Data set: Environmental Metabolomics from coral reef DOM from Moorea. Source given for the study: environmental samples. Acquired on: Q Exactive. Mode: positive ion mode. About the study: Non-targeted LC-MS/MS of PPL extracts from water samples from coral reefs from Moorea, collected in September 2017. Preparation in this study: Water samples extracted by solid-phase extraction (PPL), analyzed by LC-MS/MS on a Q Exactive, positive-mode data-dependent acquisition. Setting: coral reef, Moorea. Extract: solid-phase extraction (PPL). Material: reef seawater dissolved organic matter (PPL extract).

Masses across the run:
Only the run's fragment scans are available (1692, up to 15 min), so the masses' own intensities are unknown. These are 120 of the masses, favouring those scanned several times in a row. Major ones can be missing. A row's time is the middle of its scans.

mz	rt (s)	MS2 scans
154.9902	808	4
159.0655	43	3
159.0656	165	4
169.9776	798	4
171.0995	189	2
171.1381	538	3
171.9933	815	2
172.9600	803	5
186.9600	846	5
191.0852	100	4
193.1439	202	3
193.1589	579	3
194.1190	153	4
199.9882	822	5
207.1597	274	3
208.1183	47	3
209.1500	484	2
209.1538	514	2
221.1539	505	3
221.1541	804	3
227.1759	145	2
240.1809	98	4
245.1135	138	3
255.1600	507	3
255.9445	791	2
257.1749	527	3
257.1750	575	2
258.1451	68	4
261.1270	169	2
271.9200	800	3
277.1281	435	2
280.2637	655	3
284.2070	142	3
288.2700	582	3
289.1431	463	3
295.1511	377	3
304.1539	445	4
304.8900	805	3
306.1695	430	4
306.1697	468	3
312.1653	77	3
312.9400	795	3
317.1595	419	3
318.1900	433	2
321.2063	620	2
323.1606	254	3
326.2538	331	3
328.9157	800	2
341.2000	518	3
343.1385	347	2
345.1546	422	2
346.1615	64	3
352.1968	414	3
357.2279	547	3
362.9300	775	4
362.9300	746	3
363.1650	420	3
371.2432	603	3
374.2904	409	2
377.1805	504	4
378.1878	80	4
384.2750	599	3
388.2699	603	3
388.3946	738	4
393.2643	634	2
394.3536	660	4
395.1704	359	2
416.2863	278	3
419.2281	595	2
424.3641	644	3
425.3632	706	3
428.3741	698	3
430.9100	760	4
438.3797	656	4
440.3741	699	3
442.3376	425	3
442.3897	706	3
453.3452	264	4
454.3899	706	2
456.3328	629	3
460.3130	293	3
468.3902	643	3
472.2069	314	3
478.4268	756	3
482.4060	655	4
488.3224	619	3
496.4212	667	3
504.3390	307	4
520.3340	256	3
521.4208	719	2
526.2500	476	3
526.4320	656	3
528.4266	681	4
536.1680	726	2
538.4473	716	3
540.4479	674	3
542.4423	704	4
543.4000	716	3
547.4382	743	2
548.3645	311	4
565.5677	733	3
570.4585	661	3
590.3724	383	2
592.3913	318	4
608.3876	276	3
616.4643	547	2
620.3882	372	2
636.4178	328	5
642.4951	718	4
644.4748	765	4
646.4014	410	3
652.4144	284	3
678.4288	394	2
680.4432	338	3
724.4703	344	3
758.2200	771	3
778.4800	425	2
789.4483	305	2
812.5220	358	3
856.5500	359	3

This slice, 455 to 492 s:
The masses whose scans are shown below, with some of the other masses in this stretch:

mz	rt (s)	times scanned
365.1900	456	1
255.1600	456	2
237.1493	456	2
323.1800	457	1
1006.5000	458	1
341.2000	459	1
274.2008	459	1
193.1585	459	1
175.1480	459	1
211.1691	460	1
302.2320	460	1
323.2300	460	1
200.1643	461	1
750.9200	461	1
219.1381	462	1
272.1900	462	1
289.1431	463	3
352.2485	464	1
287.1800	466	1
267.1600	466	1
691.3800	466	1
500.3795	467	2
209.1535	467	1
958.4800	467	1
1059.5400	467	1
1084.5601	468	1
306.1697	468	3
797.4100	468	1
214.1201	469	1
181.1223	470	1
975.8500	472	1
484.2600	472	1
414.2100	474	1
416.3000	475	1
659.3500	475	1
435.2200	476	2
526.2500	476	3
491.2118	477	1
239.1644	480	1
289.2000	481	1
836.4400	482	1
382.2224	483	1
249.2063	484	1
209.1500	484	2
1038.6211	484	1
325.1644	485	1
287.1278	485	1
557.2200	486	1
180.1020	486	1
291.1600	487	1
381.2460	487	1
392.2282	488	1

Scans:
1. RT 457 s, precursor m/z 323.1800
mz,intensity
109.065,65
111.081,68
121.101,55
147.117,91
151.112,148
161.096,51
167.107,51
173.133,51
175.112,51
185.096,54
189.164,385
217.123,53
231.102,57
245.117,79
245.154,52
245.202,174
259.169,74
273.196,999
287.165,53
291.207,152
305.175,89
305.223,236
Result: Low-mass fragments fit 173.133 C13H17+, 147.117 C11H15+, 121.101 C9H13+. Tentative formulas, best first: C17H27N2O2S+ 0.12. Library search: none.

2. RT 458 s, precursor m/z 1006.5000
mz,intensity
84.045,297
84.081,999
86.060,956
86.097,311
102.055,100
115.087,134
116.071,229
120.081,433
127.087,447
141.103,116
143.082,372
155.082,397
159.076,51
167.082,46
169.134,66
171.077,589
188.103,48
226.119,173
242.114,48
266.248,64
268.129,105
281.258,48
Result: Low-mass fragments fit 159.076 C6H11N2O3+, 120.081 C8H10N+, 116.071 C5H10NO2+, 115.087 C5H11N2O+, 102.055 C4H8NO2+, 86.097 C5H12N+, 86.060 C4H8NO+, 84.081 C5H10N+, 84.045 C4H6NO+. Often a marker: 120.081 (phenylalanine immonium), 86.097 (leucine or isoleucine immonium), 84.081 (lysine or pipecolate immonium); isomers are possible. No confident formula. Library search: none.

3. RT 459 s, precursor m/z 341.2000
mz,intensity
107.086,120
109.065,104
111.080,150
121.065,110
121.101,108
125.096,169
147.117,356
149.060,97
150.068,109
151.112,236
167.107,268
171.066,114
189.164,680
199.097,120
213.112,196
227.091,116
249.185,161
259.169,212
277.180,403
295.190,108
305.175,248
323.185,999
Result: Low-mass fragments fit 147.117 C11H15+, 121.101 C9H13+, 107.086 C8H11+. No confident formula. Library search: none.

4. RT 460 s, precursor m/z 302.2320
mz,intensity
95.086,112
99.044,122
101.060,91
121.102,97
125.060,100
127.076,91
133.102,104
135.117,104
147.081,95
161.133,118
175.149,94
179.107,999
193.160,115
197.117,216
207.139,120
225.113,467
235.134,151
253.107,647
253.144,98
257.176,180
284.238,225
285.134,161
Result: Neutral losses: C2H7N to 257.176. Low-mass fragments fit 95.086 C7H11+. No confident formula. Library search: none.

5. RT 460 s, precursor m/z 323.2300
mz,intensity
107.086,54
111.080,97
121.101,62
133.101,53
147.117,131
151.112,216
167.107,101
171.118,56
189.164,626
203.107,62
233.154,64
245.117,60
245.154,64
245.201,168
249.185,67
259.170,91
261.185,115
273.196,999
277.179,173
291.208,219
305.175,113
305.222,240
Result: Low-mass fragments fit 121.101 C9H13+, 107.086 C8H11+. No confident formula. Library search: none.

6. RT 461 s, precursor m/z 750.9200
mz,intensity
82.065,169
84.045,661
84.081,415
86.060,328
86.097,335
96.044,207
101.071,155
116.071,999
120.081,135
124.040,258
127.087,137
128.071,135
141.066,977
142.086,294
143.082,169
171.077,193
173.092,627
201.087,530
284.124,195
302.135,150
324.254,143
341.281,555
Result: Low-mass fragments fit 120.081 C8H10N+, 116.071 C5H10NO2+, 101.071 C4H9N2O+, 86.097 C5H12N+, 86.060 C4H8NO+, 84.081 C5H10N+, 84.045 C4H6NO+, 82.065 C5H8N+. Often a marker: 86.097 (leucine or isoleucine immonium), 84.081 (lysine or pipecolate immonium), 84.045 (glutamate or glutamine fragment); isomers are possible. No confident formula. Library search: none.

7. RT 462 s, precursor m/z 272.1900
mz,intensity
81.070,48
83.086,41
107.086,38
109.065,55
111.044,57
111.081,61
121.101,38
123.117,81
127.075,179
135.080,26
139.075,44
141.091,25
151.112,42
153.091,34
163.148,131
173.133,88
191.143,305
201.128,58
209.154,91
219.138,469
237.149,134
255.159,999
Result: Low-mass fragments fit 163.148 C12H19+, 123.117 C9H15+. No confident formula. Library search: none.

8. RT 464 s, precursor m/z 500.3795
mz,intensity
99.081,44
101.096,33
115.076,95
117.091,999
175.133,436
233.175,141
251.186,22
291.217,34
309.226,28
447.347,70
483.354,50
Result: [M+NH4]+ of C24H50O9, probably PPG (8), CC(O)COC(C)COC(C)COC(C)COC(C)COC(C)COC(C)COC(C)CO.
Structure candidates for C24H50O9 [M+NH4]+, most likely first:
  PPG (8), CC(O)COC(C)COC(C)COC(C)COC(C)COC(C)COC(C)COC(C)CO (0.77)
  OCCCOCCCOCCCOCCCOCCCOCCCOCCCOCCCO (0.05)
  CC(O)COC(C)COC(C)COC(C)COCC(C)OCC(C)OCC(C)OCC(C)O (0.04)
  not listed (0.14)
Peak formulas, by exact mass:
  m/z 99.081 C6H11O+
  m/z 115.076 C6H11O2+
  m/z 117.091 C6H13O2+
  m/z 175.133 C9H19O3+
  m/z 233.175 C12H25O4+
  m/z 483.354 C24H51O9+ loss of NH3

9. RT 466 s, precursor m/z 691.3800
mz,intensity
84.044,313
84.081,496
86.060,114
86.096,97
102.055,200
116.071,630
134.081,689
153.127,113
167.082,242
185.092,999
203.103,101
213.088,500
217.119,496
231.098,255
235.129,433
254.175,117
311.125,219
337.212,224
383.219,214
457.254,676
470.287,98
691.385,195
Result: Low-mass fragments fit 134.081 C5H12NO3+, 116.071 C5H10NO2+, 102.055 C4H8NO2+, 86.096 C5H12N+, 86.060 C4H8NO+, 84.081 C5H10N+, 84.044 C4H6NO+. Often a marker: 84.081 (lysine or pipecolate immonium), 84.044 (glutamate or glutamine fragment); isomers are possible. No confident formula. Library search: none.

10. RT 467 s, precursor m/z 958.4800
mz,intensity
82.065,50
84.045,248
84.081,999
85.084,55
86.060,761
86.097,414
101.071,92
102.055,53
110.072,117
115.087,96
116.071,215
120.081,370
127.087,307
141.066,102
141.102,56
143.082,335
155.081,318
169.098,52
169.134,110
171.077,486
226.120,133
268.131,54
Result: Low-mass fragments fit 143.082 C6H11N2O2+, 120.081 C8H10N+, 116.071 C5H10NO2+, 115.087 C5H11N2O+, 102.055 C4H8NO2+, 101.071 C4H9N2O+, 86.097 C5H12N+, 86.060 C4H8NO+, 84.081 C5H10N+, 84.045 C4H6NO+. Often a marker: 120.081 (phenylalanine immonium), 86.097 (leucine or isoleucine immonium), 84.081 (lysine or pipecolate immonium); isomers are possible. No confident formula. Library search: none.

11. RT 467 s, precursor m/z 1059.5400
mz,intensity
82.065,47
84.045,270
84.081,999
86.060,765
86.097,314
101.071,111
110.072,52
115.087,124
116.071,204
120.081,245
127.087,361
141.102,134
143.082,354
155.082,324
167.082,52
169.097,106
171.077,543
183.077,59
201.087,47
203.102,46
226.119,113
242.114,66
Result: Low-mass fragments fit 143.082 C6H11N2O2+, 120.081 C8H10N+, 116.071 C5H10NO2+, 115.087 C5H11N2O+, 101.071 C4H9N2O+, 86.097 C5H12N+, 86.060 C4H8NO+, 84.081 C5H10N+, 84.045 C4H6NO+. Often a marker: 120.081 (phenylalanine immonium), 86.097 (leucine or isoleucine immonium), 84.081 (lysine or pipecolate immonium); isomers are possible. No confident formula. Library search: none.

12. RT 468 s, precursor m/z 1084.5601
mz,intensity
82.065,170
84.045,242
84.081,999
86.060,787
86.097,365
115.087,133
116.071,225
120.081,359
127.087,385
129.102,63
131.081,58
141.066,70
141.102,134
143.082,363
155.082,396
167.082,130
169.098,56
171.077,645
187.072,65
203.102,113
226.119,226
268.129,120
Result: Low-mass fragments fit 143.082 C6H11N2O2+, 141.066 C6H9N2O2+, 131.081 C5H11N2O2+, 120.081 C8H10N+, 116.071 C5H10NO2+, 115.087 C5H11N2O+, 86.097 C5H12N+, 86.060 C4H8NO+, 84.081 C5H10N+, 84.045 C4H6NO+, 82.065 C5H8N+. Often a marker: 120.081 (phenylalanine immonium), 86.097 (leucine or isoleucine immonium), 84.081 (lysine or pipecolate immonium); isomers are possible. No confident formula. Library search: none.

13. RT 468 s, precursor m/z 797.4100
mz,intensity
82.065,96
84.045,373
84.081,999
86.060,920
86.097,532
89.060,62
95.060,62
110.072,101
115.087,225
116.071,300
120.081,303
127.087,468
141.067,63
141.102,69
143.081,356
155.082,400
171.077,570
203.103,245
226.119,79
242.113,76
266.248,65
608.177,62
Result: Low-mass fragments fit 143.081 C6H11N2O2+, 120.081 C8H10N+, 116.071 C5H10NO2+, 115.087 C5H11N2O+, 95.060 C5H7N2+, 89.060 C4H9O2+, 86.097 C5H12N+, 86.060 C4H8NO+, 84.081 C5H10N+, 84.045 C4H6NO+, 82.065 C5H8N+. Often a marker: 120.081 (phenylalanine immonium), 86.097 (leucine or isoleucine immonium), 84.081 (lysine or pipecolate immonium); isomers are possible. No confident formula. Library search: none.

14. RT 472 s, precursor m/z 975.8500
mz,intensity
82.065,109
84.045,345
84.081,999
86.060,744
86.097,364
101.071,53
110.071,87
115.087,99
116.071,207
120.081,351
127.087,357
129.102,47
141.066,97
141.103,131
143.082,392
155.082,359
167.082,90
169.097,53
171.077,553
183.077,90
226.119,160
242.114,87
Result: Low-mass fragments fit 143.082 C6H11N2O2+, 120.081 C8H10N+, 116.071 C5H10NO2+, 115.087 C5H11N2O+, 101.071 C4H9N2O+, 86.097 C5H12N+, 86.060 C4H8NO+, 84.081 C5H10N+, 84.045 C4H6NO+, 82.065 C5H8N+. Often a marker: 120.081 (phenylalanine immonium), 86.097 (leucine or isoleucine immonium), 84.081 (lysine or pipecolate immonium); isomers are possible. No confident formula. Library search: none.

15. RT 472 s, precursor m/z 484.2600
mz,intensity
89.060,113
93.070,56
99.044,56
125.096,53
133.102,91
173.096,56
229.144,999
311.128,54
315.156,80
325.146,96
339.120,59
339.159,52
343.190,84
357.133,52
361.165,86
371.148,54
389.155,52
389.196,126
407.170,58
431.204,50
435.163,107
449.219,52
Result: Low-mass fragments fit 133.102 C10H13+, 93.070 C7H9+, 89.060 C4H9O2+. No confident formula. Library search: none.

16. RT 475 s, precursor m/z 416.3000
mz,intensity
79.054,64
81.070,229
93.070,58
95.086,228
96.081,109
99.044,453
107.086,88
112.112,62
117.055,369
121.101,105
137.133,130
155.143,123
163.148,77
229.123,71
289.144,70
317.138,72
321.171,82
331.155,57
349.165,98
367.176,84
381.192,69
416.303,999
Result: Best ion formula, uncertain: C22H42NO6+.
Peak formulas, by exact mass:
  m/z 79.054 C6H7+
  m/z 81.070 C6H9+
  m/z 93.070 C7H9+
  m/z 95.086 C7H11+
  m/z 99.044 C5H7O2+
  m/z 107.086 C8H11+
  m/z 117.055 C5H9O3+
  m/z 121.101 C9H13+
  m/z 137.133 C10H17+
  m/z 155.143 C10H19O+
  m/z 163.148 C12H19+
  m/z 416.303 precursor

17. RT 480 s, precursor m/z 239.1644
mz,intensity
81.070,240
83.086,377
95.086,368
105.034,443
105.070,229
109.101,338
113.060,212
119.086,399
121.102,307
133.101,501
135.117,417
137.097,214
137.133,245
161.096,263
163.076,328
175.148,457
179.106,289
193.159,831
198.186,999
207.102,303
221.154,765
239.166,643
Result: C14H23O3+; most likely C14H22O3 as [M+H]+. No structure assigned.
Peak formulas, by exact mass:
  m/z 81.070 C6H9+ loss of C8H14O3
  m/z 83.086 C6H11+ loss of C8H12O3
  m/z 95.086 C7H11+ loss of C7H12O3
  m/z 105.034 C7H5O+
  m/z 105.070 C8H9+ loss of C6H14O3
  m/z 109.101 C8H13+ loss of C6H10O3
  m/z 113.060 C6H9O2+ loss of C8H14O
  m/z 119.086 C9H11+ loss of C5H12O3
  m/z 121.102 C9H13+ loss of C5H10O3
  m/z 133.101 C10H13+ loss of C4H10O3
  m/z 135.117 C10H15+ loss of C4H8O3
  m/z 137.097 C9H13O+ loss of C5H10O2
  m/z 137.133 C10H17+ loss of C4H6O3
  m/z 161.096 C11H13O+
  m/z 175.148 C13H19+ loss of CH2O2 + H2O
  m/z 179.106 C11H15O2+ loss of C3H8O
  m/z 193.159 C13H21O+ loss of CH2O2
  m/z 221.154 C14H21O2+ loss of H2O
  m/z 239.166 precursor

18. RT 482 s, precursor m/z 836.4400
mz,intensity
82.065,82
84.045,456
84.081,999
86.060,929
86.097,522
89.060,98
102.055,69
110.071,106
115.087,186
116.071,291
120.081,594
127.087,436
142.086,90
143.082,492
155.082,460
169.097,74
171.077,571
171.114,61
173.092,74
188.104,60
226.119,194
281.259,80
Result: Best ion formula, uncertain: C35H58N13O11+. This spectrum alone may not be enough to confirm it.
Structure candidates for C35H57N13O11 [M+H]+, most likely first:
  CC(NC(=O)C1CCCN1C(=O)CN)C(=O)NCC(=O)N1CCCC1C(=O)NC(CCC(N)=O)C(=O)NCC(=O)N1CCCC1C(=O)NC(CCCN=C(N)N)C(=O)O (0.19)
  not listed (0.81)
Peak formulas, by exact mass:
  m/z 82.065 C5H8N+
  m/z 84.045 C4H6NO+
  m/z 84.081 C5H10N+
  m/z 86.060 C4H8NO+
  m/z 86.097 C5H12N+
  m/z 89.060 C4H9O2+
  m/z 102.055 C4H8NO2+
  m/z 110.071 C5H8N3+
  m/z 115.087 C5H11N2O+
  m/z 116.071 C5H10NO2+
  m/z 120.081 C8H10N+
  m/z 127.087 C6H11N2O+
  m/z 142.086 C7H12NO2+
  m/z 143.082 C6H11N2O2+
  m/z 155.082 C7H11N2O2+
  m/z 169.097 C8H13N2O2+
  m/z 171.077 C7H11N2O3+
  m/z 171.114 C8H15N2O2+
  m/z 173.092 C7H13N2O3+
  m/z 188.104 C7H14N3O3+
  m/z 226.119 C10H16N3O3+
  m/z 281.259 C17H33N2O+

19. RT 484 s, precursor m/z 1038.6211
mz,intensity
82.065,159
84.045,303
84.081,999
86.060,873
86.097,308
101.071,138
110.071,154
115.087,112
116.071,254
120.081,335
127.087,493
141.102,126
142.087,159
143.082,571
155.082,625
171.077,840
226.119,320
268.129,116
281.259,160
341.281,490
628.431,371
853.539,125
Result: Low-mass fragments fit 120.081 C8H10N+, 116.071 C5H10NO2+, 115.087 C5H11N2O+, 101.071 C4H9N2O+, 86.097 C5H12N+, 86.060 C4H8NO+, 84.081 C5H10N+, 84.045 C4H6NO+, 82.065 C5H8N+. Often a marker: 120.081 (phenylalanine immonium), 86.097 (leucine or isoleucine immonium), 84.081 (lysine or pipecolate immonium); isomers are possible. No confident formula. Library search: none.

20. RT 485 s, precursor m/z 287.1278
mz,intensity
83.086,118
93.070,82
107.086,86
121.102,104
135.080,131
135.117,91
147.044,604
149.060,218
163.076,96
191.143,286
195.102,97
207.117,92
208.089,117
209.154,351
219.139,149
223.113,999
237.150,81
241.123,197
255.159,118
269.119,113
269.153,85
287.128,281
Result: C17H19O4+; most likely C17H18O4 as [M+H]+. No structure assigned.
Peak formulas, by exact mass:
  m/z 83.086 C6H11+
  m/z 93.070 C7H9+ loss of C10H10O4
  m/z 107.086 C8H11+ loss of C9H8O4
  m/z 121.102 C9H13+ loss of C8H6O4
  m/z 135.080 C9H11O+ loss of C8H8O3
  m/z 135.117 C10H15+ loss of C7H4O4
  m/z 147.044 C9H7O2+ loss of C8H12O2
  m/z 149.060 C9H9O2+ loss of C8H10O2
  m/z 163.076 C10H11O2+ loss of C7H8O2
  m/z 195.102 C11H15O3+ loss of C6H4O
  m/z 207.117 C16H15+ loss of CH4O4
  m/z 208.089 C15H12O+•
  m/z 223.113 C16H15O+ loss of CH2O2 + H2O
  m/z 241.123 C16H17O2+ loss of CH2O2
  m/z 269.119 C17H17O3+ loss of H2O
  m/z 287.128 precursor

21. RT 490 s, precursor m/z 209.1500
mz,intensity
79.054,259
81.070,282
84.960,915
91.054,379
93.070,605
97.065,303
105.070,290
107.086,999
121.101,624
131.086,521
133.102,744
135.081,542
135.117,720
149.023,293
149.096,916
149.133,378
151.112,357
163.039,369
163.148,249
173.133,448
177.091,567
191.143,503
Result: No confident formula. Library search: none.

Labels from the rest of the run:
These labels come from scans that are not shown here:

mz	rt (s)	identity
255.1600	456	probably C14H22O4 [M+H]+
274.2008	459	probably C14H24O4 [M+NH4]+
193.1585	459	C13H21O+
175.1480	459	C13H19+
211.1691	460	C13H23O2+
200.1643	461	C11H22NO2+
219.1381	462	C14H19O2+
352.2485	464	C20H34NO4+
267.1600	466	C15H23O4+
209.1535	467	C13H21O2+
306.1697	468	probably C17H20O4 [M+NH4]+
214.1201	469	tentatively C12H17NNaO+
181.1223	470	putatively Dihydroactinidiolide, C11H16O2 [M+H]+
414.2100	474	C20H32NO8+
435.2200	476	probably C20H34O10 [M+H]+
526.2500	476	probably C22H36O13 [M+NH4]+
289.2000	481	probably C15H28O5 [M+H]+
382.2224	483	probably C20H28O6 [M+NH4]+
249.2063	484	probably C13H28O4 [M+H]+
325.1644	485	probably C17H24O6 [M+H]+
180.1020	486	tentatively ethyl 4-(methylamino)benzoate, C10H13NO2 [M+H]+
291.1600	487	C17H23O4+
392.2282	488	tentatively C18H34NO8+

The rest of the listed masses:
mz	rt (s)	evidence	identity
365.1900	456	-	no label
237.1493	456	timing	probably [M+H-H2O]+ of the molecule that gives 255.1600 (C14H22O4)
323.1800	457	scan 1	no label
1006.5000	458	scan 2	no label
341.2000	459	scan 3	no label
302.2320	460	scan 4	no label
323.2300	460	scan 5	no label
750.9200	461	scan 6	no label
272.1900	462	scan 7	no label
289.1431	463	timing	probably [M+H]+ of the molecule that gives 306.1697 (C17H20O4)
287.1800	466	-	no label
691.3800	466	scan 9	no label
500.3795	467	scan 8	likely PPG (8), C24H50O9 [M+NH4]+, usually a lab contaminant
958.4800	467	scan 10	no label
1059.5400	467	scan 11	no label
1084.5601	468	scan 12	no label
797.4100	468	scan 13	no label
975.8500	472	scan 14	no label
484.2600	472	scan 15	no label
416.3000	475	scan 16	tentatively C22H42NO6+
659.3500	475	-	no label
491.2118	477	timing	probably [M+H-H2O]+ of the molecule that gives 526.2500 (C22H36O13)
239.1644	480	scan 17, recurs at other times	probably C14H22O3 [M+H]+ (perhaps background, or a peak's tail)
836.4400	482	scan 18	tentatively C35H58N13O11+
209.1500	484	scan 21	no label
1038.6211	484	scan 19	no label
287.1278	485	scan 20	probably C17H18O4 [M+H]+
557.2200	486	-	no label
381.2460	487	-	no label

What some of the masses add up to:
- At 456 s, 2 masses probably come from one molecule, C14H22O4: 255.1600 [M+H]+ and 237.1493 [M+H-H2O]+.
- At 468 s, 2 masses probably come from one molecule, C17H20O4: 306.1697 [M+NH4]+ and 289.1431 [M+H]+.
- At 476 s, 2 masses probably come from one molecule, C22H36O13: 526.2500 [M+NH4]+ and 491.2118 [M+H-H2O]+.